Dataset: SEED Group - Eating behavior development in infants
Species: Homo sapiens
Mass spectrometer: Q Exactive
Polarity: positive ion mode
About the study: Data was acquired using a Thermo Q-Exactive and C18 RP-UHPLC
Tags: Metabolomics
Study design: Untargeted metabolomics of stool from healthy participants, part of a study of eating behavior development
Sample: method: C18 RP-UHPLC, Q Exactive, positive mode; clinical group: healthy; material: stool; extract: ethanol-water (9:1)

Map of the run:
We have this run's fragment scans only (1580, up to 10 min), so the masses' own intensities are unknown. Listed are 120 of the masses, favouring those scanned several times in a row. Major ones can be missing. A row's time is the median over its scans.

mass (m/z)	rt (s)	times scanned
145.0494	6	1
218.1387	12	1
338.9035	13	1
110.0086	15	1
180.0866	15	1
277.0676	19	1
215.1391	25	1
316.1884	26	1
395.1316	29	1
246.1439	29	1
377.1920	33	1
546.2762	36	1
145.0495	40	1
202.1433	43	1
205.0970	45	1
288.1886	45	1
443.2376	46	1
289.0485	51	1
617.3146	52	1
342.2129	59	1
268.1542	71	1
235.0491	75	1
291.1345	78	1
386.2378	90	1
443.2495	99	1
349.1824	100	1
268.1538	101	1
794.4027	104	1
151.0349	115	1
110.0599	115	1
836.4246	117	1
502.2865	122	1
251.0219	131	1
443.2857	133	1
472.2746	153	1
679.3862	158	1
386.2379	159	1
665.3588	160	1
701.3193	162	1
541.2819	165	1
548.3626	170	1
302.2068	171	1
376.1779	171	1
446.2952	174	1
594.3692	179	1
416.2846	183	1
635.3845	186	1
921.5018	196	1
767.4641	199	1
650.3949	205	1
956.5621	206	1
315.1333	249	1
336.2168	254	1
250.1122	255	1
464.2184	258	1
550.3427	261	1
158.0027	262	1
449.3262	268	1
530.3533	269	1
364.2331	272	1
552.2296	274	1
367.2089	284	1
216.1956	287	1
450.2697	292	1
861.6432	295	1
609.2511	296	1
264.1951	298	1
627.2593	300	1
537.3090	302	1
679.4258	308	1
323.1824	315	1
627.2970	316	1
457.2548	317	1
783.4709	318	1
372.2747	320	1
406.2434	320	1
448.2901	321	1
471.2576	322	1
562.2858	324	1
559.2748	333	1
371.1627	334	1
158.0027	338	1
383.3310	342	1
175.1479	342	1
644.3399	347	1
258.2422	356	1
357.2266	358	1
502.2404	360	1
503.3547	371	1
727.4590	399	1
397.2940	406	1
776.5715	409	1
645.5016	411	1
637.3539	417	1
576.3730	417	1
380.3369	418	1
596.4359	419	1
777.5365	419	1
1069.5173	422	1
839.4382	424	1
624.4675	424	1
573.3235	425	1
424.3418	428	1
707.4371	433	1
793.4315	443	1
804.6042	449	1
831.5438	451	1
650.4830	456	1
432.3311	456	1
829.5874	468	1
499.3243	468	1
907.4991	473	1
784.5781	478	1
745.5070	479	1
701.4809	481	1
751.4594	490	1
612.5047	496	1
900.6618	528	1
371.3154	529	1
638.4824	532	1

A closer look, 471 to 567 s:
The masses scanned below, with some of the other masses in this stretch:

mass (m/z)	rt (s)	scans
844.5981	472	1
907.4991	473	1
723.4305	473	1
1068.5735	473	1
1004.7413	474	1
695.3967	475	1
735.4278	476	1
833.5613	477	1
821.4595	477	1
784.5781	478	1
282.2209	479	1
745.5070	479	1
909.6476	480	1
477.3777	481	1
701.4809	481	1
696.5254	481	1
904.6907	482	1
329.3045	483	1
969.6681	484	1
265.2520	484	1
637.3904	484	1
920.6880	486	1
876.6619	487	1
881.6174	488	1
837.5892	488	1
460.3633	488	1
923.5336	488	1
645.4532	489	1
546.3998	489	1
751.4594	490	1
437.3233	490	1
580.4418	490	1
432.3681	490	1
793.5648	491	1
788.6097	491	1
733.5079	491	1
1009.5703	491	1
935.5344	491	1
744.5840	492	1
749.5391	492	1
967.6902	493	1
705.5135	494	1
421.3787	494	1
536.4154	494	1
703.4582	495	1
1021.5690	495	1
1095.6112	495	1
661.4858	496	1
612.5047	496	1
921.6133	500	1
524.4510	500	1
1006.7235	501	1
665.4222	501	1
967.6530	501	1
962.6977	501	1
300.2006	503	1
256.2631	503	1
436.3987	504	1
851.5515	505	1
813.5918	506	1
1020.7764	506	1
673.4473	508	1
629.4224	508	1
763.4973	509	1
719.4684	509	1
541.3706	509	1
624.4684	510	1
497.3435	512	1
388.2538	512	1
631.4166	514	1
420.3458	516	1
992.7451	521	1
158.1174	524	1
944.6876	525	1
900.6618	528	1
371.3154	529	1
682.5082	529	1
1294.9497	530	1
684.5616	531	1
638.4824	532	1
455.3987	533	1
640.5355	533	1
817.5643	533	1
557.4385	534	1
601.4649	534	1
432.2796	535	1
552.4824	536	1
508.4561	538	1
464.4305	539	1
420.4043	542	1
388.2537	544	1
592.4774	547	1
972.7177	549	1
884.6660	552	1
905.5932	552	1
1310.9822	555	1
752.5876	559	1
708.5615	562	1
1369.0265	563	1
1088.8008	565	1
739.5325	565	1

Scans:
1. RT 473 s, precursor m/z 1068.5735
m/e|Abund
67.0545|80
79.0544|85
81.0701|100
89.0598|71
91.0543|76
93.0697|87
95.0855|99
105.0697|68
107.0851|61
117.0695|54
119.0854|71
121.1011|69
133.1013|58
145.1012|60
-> By mass alone: 95.0855 C7H11+, 93.0697 C7H9+, 81.0701 C6H9+, 79.0544 C6H7+, 67.0545 C5H7+.

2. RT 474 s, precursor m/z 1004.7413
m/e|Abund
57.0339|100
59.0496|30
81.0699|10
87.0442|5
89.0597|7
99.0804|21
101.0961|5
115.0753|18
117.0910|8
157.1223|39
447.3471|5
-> By mass alone: 157.1223 C9H17O2+, 115.0753 C6H11O2+, 99.0804 C6H11O+, 59.0496 C3H7O+, 57.0339 C3H5O+.

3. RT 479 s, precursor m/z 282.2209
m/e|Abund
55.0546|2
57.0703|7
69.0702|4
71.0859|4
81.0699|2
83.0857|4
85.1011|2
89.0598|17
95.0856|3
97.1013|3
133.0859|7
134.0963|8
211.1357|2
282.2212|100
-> Composition C20H28N+; not identified further. This scan alone may not settle the call.
Chance of each structure for C20H27N [M+H]+: DBDPA, CC(C)(C)c1ccc(Nc2ccc(C(C)(C)C)cc2)cc1, p=8%; N-phenyl-4-(2,4,4-trimethylpentan-2-yl)aniline, CC(C)(C)CC(C)(C)c1ccc(Nc2ccccc2)cc1, p=4%; something else, p=88%

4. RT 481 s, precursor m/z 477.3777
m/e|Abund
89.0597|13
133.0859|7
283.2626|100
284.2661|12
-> Tentatively CCCCCCCCCCCCCCCC(=O)OCCOCCOCCOCCOCCO or a related isomer (C26H52O7, [M+H]+). Class: Fatty Acyls.

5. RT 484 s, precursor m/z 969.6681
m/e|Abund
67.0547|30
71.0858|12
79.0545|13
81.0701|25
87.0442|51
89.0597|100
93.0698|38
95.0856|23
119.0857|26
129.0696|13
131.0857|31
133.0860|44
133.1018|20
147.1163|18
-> Ion C48H98NaO17+, likely [M+Na]+ of C48H98O17; structure open. This ion alone may not settle the call.

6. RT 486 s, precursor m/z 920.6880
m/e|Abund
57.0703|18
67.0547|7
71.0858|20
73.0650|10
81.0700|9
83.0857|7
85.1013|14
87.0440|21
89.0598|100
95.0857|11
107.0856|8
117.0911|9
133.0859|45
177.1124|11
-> Ion C46H98NO16+, likely [M+NH4]+ of C46H94O16; structure open. Class: Organooxygen compounds. This scan alone may not settle the call.
Chance of each structure for C46H94O16 [M+NH4]+: CCCCCCCCCCCCCCCCOCCOCCOCCOCCOCCOCCOCCOCCOCCOCCOCCOCCOCCOCCOCCO, p=30%; something else, p=70%

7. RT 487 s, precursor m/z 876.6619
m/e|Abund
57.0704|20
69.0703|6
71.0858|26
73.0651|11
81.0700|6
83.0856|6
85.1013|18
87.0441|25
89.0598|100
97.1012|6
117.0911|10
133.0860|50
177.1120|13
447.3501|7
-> Tentatively CCCCCCCCCCCCCCCCOCCOCCOCCOCCOCCOCCOCCOCCOCCOCCOCCOCCOCCOCCO or a related isomer (C44H90O15, [M+NH4]+). Class: Organooxygen compounds.

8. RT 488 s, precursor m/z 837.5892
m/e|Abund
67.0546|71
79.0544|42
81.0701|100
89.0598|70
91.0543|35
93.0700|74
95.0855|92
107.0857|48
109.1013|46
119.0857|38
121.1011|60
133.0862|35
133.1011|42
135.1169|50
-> Tentatively CCCCCCCCCCCCCCCCOCCOCCOCCOCCOCCOCCOCCOCCOCCOCCOCCOCCOCCO or a related isomer (C42H86O14, [M+Na]+). Class: Organooxygen compounds. This ion alone may not settle the call.

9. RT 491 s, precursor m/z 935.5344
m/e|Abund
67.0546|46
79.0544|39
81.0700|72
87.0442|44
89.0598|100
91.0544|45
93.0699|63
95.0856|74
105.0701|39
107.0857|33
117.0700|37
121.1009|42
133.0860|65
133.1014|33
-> By mass alone: 95.0856 C7H11+, 93.0699 C7H9+, 89.0598 C4H9O2+, 81.0700 C6H9+, 67.0546 C5H7+. Often a marker: 89.0598 (polyethylene glycol unit); isomers are possible.

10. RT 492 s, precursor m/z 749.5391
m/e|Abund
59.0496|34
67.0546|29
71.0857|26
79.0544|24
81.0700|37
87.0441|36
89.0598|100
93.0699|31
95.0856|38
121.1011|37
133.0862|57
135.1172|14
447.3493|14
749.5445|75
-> By mass alone: 121.1011 C9H13+, 95.0856 C7H11+, 89.0598 C4H9O2+, 87.0441 C4H7O2+, 81.0700 C6H9+. Often a marker: 89.0598 (polyethylene glycol unit); isomers are possible. Tentative formulas, best first: C40H77O12+ 0.52. The first would be C40H76O12 as [M+H]+.

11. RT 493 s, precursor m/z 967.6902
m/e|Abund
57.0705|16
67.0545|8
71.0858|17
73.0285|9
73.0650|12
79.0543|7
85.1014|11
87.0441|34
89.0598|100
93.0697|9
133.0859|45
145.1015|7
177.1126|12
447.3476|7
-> By mass alone: 89.0598 C4H9O2+, 87.0441 C4H7O2+, 73.0650 C4H9O+, 71.0858 C5H11+, 57.0705 C4H9+. Often a marker: 89.0598 (polyethylene glycol unit); isomers are possible.

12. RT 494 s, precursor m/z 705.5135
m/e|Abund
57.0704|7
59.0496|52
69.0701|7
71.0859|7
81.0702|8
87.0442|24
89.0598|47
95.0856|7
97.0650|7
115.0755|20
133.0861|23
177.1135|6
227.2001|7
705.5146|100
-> Tentative formulas, best first: C38H73O11+ 0.78. The first would be C38H72O11 as [M+H]+. Assuming C38H73O11+: fragment formulas: 87.0442 C4H7O2+, 59.0496 C3H7O+.

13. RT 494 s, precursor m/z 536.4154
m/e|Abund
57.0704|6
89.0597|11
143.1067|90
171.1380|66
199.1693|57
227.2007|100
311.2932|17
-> Tentatively CCCCCCCCCCCC(=O)OCCOCCOCCOCCOCCOC(=O)CCCCC or a related isomer (C28H54O8, [M+NH4]+). Class: Glycerolipids.

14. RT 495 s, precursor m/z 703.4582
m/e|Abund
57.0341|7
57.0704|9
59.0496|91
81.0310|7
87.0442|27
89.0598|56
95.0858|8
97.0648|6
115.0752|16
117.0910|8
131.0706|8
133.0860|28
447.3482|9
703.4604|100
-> Ion C35H68NaO12+, likely [M+Na]+ of C35H68O12; structure open. This ion alone may not settle the call.

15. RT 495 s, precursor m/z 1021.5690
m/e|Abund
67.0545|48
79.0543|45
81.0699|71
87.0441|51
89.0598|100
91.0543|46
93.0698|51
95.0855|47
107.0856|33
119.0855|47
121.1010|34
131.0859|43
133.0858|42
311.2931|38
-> By mass alone: 93.0698 C7H9+, 89.0598 C4H9O2+, 87.0441 C4H7O2+, 81.0699 C6H9+, 67.0545 C5H7+. Often a marker: 89.0598 (polyethylene glycol unit); isomers are possible.

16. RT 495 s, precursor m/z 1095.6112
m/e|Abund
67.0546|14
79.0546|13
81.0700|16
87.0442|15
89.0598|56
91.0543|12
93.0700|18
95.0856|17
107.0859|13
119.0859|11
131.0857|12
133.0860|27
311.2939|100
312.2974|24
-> By mass alone: 95.0856 C7H11+, 93.0700 C7H9+, 89.0598 C4H9O2+, 87.0442 C4H7O2+, 81.0700 C6H9+. Often a marker: 89.0598 (polyethylene glycol unit); isomers are possible.

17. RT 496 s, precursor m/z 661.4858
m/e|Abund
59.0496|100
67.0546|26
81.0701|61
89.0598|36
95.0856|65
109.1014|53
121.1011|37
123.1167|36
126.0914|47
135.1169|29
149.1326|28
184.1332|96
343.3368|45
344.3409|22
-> By mass alone: 126.0914 C7H12NO+, 109.1014 C8H13+, 95.0856 C7H11+, 81.0701 C6H9+, 59.0496 C3H7O+.

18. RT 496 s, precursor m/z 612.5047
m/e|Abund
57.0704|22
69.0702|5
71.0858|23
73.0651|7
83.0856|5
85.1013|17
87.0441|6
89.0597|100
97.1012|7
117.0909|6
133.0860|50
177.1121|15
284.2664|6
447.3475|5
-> Tentatively CCCCCCCCCCCCOCCOCCOCCOCCOCCOCCOCCOCCOCCCC or a related isomer (C32H66O9, [M+NH4]+). Class: Organooxygen compounds.

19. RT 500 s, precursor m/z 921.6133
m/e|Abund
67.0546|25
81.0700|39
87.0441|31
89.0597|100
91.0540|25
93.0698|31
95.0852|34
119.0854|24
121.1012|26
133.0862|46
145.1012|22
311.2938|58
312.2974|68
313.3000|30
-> Ion C46H90NaO16+, likely [M+Na]+ of C46H90O16; structure open. This ion alone may not settle the call.

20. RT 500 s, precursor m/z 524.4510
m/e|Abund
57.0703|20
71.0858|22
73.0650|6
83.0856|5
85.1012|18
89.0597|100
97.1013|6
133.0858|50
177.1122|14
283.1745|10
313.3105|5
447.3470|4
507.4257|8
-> Tentatively CCCCCCCCCCCCCCCCOCCOCCOCCOCCOCCOCCO or a related isomer (C28H58O7, [M+NH4]+). Class: Organooxygen compounds.

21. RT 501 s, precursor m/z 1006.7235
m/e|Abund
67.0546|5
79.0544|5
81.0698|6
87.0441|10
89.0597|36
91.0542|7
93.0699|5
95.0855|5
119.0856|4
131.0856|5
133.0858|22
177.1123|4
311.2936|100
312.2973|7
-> Ion C50H104NO18+, likely [M+NH4]+ of C50H100O18; structure open.
Chance of each structure for C50H100O18 [M+NH4]+: CCCCCCCCCCCCCCCCCC(=O)OCCOCCOCCOCCOCCOCCOCCOCCOCCOCCOCCOCCOCCOCCOCCOCCO (in silico), p=16%; something else, p=84%

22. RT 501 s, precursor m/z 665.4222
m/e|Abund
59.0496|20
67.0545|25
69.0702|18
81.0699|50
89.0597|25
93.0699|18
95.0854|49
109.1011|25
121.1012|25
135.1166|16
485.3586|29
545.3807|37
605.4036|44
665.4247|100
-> Neutral losses: C2H4O2 to 605.4036, C6H12O6 to 485.3586. Best ion formula, uncertain: C35H62NaO10+.

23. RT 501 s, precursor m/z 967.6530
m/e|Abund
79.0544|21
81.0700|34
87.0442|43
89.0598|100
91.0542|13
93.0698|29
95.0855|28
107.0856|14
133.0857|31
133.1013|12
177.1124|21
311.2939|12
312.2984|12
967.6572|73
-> Ion C48H96NaO17+, likely [M+Na]+ of C48H96O17; structure open. This ion alone may not settle the call.

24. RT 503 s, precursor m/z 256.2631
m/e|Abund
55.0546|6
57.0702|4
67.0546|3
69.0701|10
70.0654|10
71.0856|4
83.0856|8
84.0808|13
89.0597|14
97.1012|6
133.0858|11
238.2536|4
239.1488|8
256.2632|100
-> Neutral losses: H2O to 238.2536. Assigned product ions: 84.0808 C5H10N+, 83.0856 C6H11+, 70.0654 C4H8N+, 69.0701 C5H9+. Ion C16H34NO+, likely [M+H]+ of C16H33NO; structure open.

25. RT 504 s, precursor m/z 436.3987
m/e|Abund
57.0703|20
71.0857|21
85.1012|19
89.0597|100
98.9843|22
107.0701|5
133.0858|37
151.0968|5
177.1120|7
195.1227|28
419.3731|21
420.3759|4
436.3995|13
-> Neutral losses: NH3 to 419.3731. Fragment formulas: 419.3731 C24H51O5+, 195.1227 C8H19O5+, 71.0857 C5H11+, 57.0703 C4H9+. Likely 2-[2-[2-(2-hexadecoxyethoxy)ethoxy]ethoxy]ethanol, CCCCCCCCCCCCCCCCOCCOCCOCCOCCO or a close isomer (C24H50O5, [M+NH4]+). Class: Organooxygen compounds.

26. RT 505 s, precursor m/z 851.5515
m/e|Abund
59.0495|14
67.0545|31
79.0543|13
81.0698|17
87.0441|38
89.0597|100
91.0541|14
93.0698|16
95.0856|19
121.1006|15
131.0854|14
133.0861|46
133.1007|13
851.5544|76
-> By mass alone: 95.0856 C7H11+, 89.0597 C4H9O2+, 87.0441 C4H7O2+, 81.0698 C6H9+, 67.0545 C5H7+. Often a marker: 89.0597 (polyethylene glycol unit); isomers are possible.

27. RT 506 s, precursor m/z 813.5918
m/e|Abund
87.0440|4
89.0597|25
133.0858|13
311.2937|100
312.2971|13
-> Assigned ions: 311.2937 C20H39O2+, 89.0597 C4H9O2+, 87.0440 C4H7O2+. Tentatively CCCCCCCCCCCCCCCCCC(=O)OCCOCCOCCOCCOCCOCCOCCOCCOCCOCCOCCOCCO or a related isomer (C42H84O14, [M+H]+). Class: Fatty Acyls.

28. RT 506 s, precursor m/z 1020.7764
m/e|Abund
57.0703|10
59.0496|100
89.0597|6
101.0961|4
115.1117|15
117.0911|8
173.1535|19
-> By mass alone: 173.1535 C10H21O2+, 117.0911 C6H13O2+, 115.1117 C7H15O+, 59.0496 C3H7O+, 57.0703 C4H9+.

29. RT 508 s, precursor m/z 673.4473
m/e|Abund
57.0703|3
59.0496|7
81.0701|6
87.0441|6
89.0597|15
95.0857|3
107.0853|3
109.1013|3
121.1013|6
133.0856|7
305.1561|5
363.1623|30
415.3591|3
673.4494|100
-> Tentatively CCCCCCCCCCCCCCCCCC(=O)OCCOCCOCCOCCOCCOCCOCCOCC(=O)O or a related isomer (C34H66O11, [M+Na]+).
Chance of each structure for C34H66O11 [M+Na]+: CCCCCCCCCCCCCCCCCC(=O)OCCOCCOCCOCCOCCOCCOCCOCC(=O)O, p=39%; something else, p=61%

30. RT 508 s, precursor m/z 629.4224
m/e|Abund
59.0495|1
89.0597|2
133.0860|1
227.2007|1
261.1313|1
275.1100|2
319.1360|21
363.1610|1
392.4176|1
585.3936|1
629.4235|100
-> Tentatively CCCCCCCCCCCCCCCCCC(=O)OCCOCCOCCOCCOCCOCCOCC(=O)O or a related isomer (C32H62O10, [M+Na]+).

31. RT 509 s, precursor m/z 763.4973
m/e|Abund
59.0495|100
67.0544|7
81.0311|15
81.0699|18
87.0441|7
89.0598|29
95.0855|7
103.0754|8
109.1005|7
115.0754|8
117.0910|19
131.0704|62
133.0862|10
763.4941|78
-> By mass alone: 131.0704 C6H11O3+, 117.0910 C6H13O2+, 89.0598 C4H9O2+, 81.0699 C6H9+, 59.0495 C3H7O+. Often a marker: 89.0598 (polyethylene glycol unit); isomers are possible.

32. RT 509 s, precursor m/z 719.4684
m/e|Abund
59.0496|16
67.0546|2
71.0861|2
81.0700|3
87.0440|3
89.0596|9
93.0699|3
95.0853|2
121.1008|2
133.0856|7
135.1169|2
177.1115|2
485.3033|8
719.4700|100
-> By mass alone: 93.0699 C7H9+, 89.0596 C4H9O2+, 87.0440 C4H7O2+, 81.0700 C6H9+, 59.0496 C3H7O+. Often a marker: 89.0596 (polyethylene glycol unit); isomers are possible.

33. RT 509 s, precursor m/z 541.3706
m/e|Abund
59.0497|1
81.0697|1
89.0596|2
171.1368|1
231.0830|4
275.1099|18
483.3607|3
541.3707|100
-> Likely CCCCCCCCCCCCCCCCCC(=O)OCCOCCOCCOCCOCC(=O)O or a close isomer (C28H54O8, [M+Na]+). Class: Carboxylic acids and derivatives.

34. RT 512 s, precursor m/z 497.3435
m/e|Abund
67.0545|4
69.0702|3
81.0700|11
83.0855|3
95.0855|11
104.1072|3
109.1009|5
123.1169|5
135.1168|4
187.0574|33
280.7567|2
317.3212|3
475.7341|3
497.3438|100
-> Ion C26H50NaO7+, likely [M+Na]+ of C26H50O7; structure open. This scan alone may not settle the call.

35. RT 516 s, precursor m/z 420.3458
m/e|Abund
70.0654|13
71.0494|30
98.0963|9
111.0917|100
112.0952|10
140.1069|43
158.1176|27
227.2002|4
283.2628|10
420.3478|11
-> Fragment formulas: 158.1176 C8H16NO2+, 140.1069 C8H14NO+, 71.0494 C4H7O+. Composition C26H46NO3+; not identified further.

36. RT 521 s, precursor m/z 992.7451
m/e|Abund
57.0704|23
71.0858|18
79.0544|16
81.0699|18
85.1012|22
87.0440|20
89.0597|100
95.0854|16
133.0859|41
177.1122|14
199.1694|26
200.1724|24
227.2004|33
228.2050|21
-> Tentatively CCCCCCCCCCCCCCCCCCOCCOCCOCCOCCOCCOCCOCCOCCOCCOCCOCCOCCOCCOCCOCCOCCO or a related isomer (C50H102O17, [M+NH4]+).

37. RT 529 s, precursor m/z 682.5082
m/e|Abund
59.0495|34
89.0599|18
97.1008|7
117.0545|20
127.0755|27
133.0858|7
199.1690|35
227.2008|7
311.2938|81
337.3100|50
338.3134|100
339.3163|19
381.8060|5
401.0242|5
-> By mass alone: 127.0755 C7H11O2+, 117.0545 C5H9O3+, 97.1008 C7H13+, 89.0599 C4H9O2+, 59.0495 C3H7O+. Often a marker: 89.0599 (polyethylene glycol unit); isomers are possible.

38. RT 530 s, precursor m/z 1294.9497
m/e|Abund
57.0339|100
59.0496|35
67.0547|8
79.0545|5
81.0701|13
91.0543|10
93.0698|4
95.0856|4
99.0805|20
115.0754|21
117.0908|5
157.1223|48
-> By mass alone: 157.1223 C9H17O2+, 115.0754 C6H11O2+, 99.0805 C6H11O+, 59.0496 C3H7O+, 57.0339 C3H5O+.

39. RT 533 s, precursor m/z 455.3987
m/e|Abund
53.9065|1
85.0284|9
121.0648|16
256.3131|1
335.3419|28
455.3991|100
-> Fragment formulas: 335.3419 C22H43N2+, 121.0648 C8H9O+. Best ion formula, uncertain: C30H51N2O+.

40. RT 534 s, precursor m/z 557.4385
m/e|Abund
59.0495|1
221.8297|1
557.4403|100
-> Tentatively CCCCCCCCCCCCCCCCCCOCCOCCOCCOCCOCCOCCO or a related isomer (C30H62O7, [M+Na]+). Class: Organooxygen compounds. This ion alone may not settle the call.

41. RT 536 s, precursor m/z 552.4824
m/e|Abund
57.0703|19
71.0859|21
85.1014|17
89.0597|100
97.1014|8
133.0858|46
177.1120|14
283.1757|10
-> Comes out with scan 40, and together they fit one molecule, C30H62O7, as [M+Na]+ there and [M+NH4]+ here. Tentatively CCCCCCCCCCCCCCCCCCOCCOCCOCCOCCOCCOCCO or a related isomer (C30H62O7, [M+NH4]+). Class: Organooxygen compounds.

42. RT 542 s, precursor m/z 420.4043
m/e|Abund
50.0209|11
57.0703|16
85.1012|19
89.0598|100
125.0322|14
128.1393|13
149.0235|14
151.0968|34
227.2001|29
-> Ion C24H54NO4+, likely [M+NH4]+ of C24H50O4; structure open.
Chance of each structure for C24H50O4 [M+NH4]+: 2-[2-(2-octadecoxyethoxy)ethoxy]ethanol, CCCCCCCCCCCCCCCCCCOCCOCCOCCO, p=46%; 1-[2-[2-(2-hexoxyethoxy)ethoxy]ethoxy]dodecane, CCCCCCCCCCCCOCCOCCOCCOCCCCCC, p=5%; something else, p=49%

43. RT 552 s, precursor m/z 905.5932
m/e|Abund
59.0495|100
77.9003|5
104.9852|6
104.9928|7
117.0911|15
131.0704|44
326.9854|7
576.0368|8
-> Tentatively CCCCCCCCCCCCCCCC(=O)OCCOCCOCCOCCOCCOCCOCCOCCOCCOCCOCCOC(=O)CCCCCCC or a related isomer (C46H90O14, [M+K]+). This ion alone may not settle the call.

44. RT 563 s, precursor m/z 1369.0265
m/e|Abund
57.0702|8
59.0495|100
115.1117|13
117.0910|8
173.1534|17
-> By mass alone: 117.0910 C6H13O2+, 115.1117 C7H15O+, 59.0495 C3H7O+, 57.0702 C4H9+.

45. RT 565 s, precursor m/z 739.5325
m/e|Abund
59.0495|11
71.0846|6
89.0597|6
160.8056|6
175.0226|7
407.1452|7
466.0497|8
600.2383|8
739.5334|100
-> Best ion formula, uncertain: C40H76NaO10+. This ion alone may not settle the call.

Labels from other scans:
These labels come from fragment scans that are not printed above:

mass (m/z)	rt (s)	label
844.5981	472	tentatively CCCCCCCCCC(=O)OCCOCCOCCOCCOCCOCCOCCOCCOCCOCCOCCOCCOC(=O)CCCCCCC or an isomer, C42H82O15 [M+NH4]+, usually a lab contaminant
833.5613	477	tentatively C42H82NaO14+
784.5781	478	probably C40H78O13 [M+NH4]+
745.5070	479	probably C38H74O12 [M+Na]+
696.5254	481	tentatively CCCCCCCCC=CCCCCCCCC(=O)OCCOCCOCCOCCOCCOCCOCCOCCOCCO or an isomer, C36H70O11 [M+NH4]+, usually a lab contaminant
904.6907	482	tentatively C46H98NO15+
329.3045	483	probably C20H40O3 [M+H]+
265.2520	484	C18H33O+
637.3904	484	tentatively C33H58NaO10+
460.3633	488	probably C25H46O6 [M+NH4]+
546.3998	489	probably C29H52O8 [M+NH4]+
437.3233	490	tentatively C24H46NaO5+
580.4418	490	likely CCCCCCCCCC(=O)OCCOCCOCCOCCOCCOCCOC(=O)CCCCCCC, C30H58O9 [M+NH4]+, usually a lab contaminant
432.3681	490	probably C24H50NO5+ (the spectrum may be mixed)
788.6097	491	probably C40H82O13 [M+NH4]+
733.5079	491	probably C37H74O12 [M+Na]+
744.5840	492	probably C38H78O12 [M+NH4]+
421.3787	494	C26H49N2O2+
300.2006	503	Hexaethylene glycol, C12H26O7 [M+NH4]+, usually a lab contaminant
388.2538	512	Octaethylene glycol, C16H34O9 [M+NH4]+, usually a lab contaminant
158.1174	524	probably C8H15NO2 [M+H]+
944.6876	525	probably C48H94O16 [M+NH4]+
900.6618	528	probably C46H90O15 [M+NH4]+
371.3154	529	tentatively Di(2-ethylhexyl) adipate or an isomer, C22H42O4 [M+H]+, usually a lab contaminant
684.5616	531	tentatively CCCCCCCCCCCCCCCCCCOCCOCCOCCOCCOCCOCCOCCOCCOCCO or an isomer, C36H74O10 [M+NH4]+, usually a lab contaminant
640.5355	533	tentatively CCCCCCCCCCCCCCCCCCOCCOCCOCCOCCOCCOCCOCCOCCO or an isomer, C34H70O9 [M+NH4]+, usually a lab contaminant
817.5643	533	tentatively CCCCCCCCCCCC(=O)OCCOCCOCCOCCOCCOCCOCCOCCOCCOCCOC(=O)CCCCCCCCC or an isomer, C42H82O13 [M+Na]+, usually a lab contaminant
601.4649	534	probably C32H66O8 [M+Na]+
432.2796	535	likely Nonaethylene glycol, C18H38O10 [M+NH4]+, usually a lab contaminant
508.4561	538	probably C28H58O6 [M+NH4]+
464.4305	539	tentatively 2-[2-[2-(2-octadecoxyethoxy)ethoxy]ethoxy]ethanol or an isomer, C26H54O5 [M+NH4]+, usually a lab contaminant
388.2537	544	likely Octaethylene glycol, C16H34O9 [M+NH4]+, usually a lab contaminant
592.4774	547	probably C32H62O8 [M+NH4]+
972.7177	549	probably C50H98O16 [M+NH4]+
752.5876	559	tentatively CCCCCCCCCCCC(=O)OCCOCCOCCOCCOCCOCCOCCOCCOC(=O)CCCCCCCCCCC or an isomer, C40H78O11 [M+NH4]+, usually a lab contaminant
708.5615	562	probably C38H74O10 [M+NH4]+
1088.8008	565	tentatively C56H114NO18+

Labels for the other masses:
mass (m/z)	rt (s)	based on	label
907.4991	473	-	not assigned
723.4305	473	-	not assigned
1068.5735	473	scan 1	not assigned
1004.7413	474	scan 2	not assigned
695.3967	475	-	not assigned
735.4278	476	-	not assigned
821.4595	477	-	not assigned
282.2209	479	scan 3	probably C20H28N+
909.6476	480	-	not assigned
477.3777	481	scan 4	tentatively CCCCCCCCCCCCCCCC(=O)OCCOCCOCCOCCOCCO or an isomer, C26H52O7 [M+H]+, usually a lab contaminant
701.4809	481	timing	probably [M+Na]+ of the molecule that gives 696.5254 (C36H70O11), usually a lab contaminant
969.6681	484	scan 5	probably C48H98O17 [M+Na]+
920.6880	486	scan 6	probably C46H94O16 [M+NH4]+
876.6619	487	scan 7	tentatively CCCCCCCCCCCCCCCCOCCOCCOCCOCCOCCOCCOCCOCCOCCOCCOCCOCCOCCOCCO or an isomer, C44H90O15 [M+NH4]+, usually a lab contaminant
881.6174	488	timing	probably [M+Na]+ of the molecule that gives 876.6619 (C44H90O15), usually a lab contaminant
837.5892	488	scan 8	tentatively CCCCCCCCCCCCCCCCOCCOCCOCCOCCOCCOCCOCCOCCOCCOCCOCCOCCOCCO or an isomer, C42H86O14 [M+Na]+, usually a lab contaminant
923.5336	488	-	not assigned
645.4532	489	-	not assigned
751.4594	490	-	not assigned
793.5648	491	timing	probably [M+Na]+ of the molecule that gives 788.6097 (C40H82O13)
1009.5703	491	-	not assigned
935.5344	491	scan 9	not assigned
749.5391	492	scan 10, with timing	probably [M+Na]+ of the molecule that gives 744.5840 (C38H78O12)
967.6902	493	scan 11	not assigned
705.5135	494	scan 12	not assigned
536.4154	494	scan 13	tentatively CCCCCCCCCCCC(=O)OCCOCCOCCOCCOCCOC(=O)CCCCC or an isomer, C28H54O8 [M+NH4]+, usually a lab contaminant
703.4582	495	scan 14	probably C35H68O12 [M+Na]+
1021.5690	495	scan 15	not assigned
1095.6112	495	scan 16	not assigned
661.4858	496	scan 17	not assigned
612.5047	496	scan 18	tentatively CCCCCCCCCCCCOCCOCCOCCOCCOCCOCCOCCOCCOCCCC or an isomer, C32H66O9 [M+NH4]+, usually a lab contaminant
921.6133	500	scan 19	probably C46H90O16 [M+Na]+
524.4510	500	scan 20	tentatively CCCCCCCCCCCCCCCCOCCOCCOCCOCCOCCOCCO or an isomer, C28H58O7 [M+NH4]+, usually a lab contaminant
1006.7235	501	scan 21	probably C50H100O18 [M+NH4]+
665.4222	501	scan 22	tentatively C35H62NaO10+
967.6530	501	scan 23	probably C48H96O17 [M+Na]+
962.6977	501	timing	probably [M+NH4]+ of the molecule that gives 967.6530 (C48H96O17)
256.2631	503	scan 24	probably C16H33NO [M+H]+
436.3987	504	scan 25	likely 2-[2-[2-(2-hexadecoxyethoxy)ethoxy]ethoxy]ethanol or an isomer, C24H50O5 [M+NH4]+, usually a lab contaminant
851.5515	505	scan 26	not assigned
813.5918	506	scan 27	tentatively CCCCCCCCCCCCCCCCCC(=O)OCCOCCOCCOCCOCCOCCOCCOCCOCCOCCOCCOCCO or an isomer, C42H84O14 [M+H]+, usually a lab contaminant
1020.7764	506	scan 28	not assigned
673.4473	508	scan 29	tentatively CCCCCCCCCCCCCCCCCC(=O)OCCOCCOCCOCCOCCOCCOCCOCC(=O)O or an isomer, C34H66O11 [M+Na]+, usually a lab contaminant
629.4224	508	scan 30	tentatively CCCCCCCCCCCCCCCCCC(=O)OCCOCCOCCOCCOCCOCCOCC(=O)O or an isomer, C32H62O10 [M+Na]+, usually a lab contaminant
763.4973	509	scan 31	not assigned
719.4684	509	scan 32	not assigned
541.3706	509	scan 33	likely CCCCCCCCCCCCCCCCCC(=O)OCCOCCOCCOCCOCC(=O)O or an isomer, C28H54O8 [M+Na]+, usually a lab contaminant
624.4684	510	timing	probably [M+NH4]+ of the molecule that gives 629.4224 (C32H62O10), usually a lab contaminant
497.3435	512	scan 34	probably C26H50O7 [M+Na]+
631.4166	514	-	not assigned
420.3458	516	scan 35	C26H46NO3+
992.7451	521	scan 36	tentatively CCCCCCCCCCCCCCCCCCOCCOCCOCCOCCOCCOCCOCCOCCOCCOCCOCCOCCOCCOCCOCCOCCO or an isomer, C50H102O17 [M+NH4]+, usually a lab contaminant
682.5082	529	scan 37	not assigned
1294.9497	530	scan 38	not assigned
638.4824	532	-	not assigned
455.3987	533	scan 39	tentatively C30H51N2O+
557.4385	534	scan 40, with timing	probably [M+Na]+ of the molecule that gives 552.4824 (tentatively CCCCCCCCCCCCCCCCCCOCCOCCOCCOCCOCCOCCO or an isomer), usually a lab contaminant
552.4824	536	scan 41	tentatively CCCCCCCCCCCCCCCCCCOCCOCCOCCOCCOCCOCCO or an isomer, C30H62O7 [M+NH4]+, usually a lab contaminant
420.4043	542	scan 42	probably C24H50O4 [M+NH4]+
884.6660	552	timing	probably [M+NH4]+ of the molecule that gives 905.5932 (C46H90O14), usually a lab contaminant
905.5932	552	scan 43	tentatively CCCCCCCCCCCCCCCC(=O)OCCOCCOCCOCCOCCOCCOCCOCCOCCOCCOCCOC(=O)CCCCCCC or an isomer, C46H90O14 [M+K]+, usually a lab contaminant
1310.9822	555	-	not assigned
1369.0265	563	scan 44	not assigned
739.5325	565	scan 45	tentatively C40H76NaO10+

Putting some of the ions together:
- At 481 s, 2 masses probably come from one molecule, tentatively CCCCCCCCC=CCCCCCCCC(=O)OCCOCCOCCOCCOCCOCCOCCOCCOCCO or an isomer (C36H70O11), usually a lab contaminant: 696.5254 [M+NH4]+ and 701.4809 [M+Na]+.
- At 487 s, 2 masses probably come from one molecule, tentatively CCCCCCCCCCCCCCCCOCCOCCOCCOCCOCCOCCOCCOCCOCCOCCOCCOCCOCCOCCO or an isomer (C44H90O15), usually a lab contaminant: 876.6619 [M+NH4]+ and 881.6174 [M+Na]+.
- At 491 s, 2 masses probably come from one molecule, C40H82O13: 788.6097 [M+NH4]+ and 793.5648 [M+Na]+.
- At 492 s, 2 masses probably come from one molecule, C38H78O12: 744.5840 [M+NH4]+ and 749.5391 [M+Na]+.
- At 501 s, 2 masses probably come from one molecule, C48H96O17: 967.6530 [M+Na]+ and 962.6977 [M+NH4]+.
- At 508 s, 2 masses probably come from one molecule, tentatively CCCCCCCCCCCCCCCCCC(=O)OCCOCCOCCOCCOCCOCCOCC(=O)O or an isomer (C32H62O10), usually a lab contaminant: 629.4224 [M+Na]+ and 624.4684 [M+NH4]+.
- At 536 s, 2 masses probably come from one molecule, tentatively CCCCCCCCCCCCCCCCCCOCCOCCOCCOCCOCCOCCO or an isomer (C30H62O7), usually a lab contaminant: 552.4824 [M+NH4]+ and 557.4385 [M+Na]+.
- At 552 s, 2 masses probably come from one molecule, tentatively CCCCCCCCCCCCCCCC(=O)OCCOCCOCCOCCOCCOCCOCCOCCOCCOCCOCCOC(=O)CCCCCCC or an isomer (C46H90O14), usually a lab contaminant: 905.5932 [M+K]+ and 884.6660 [M+NH4]+.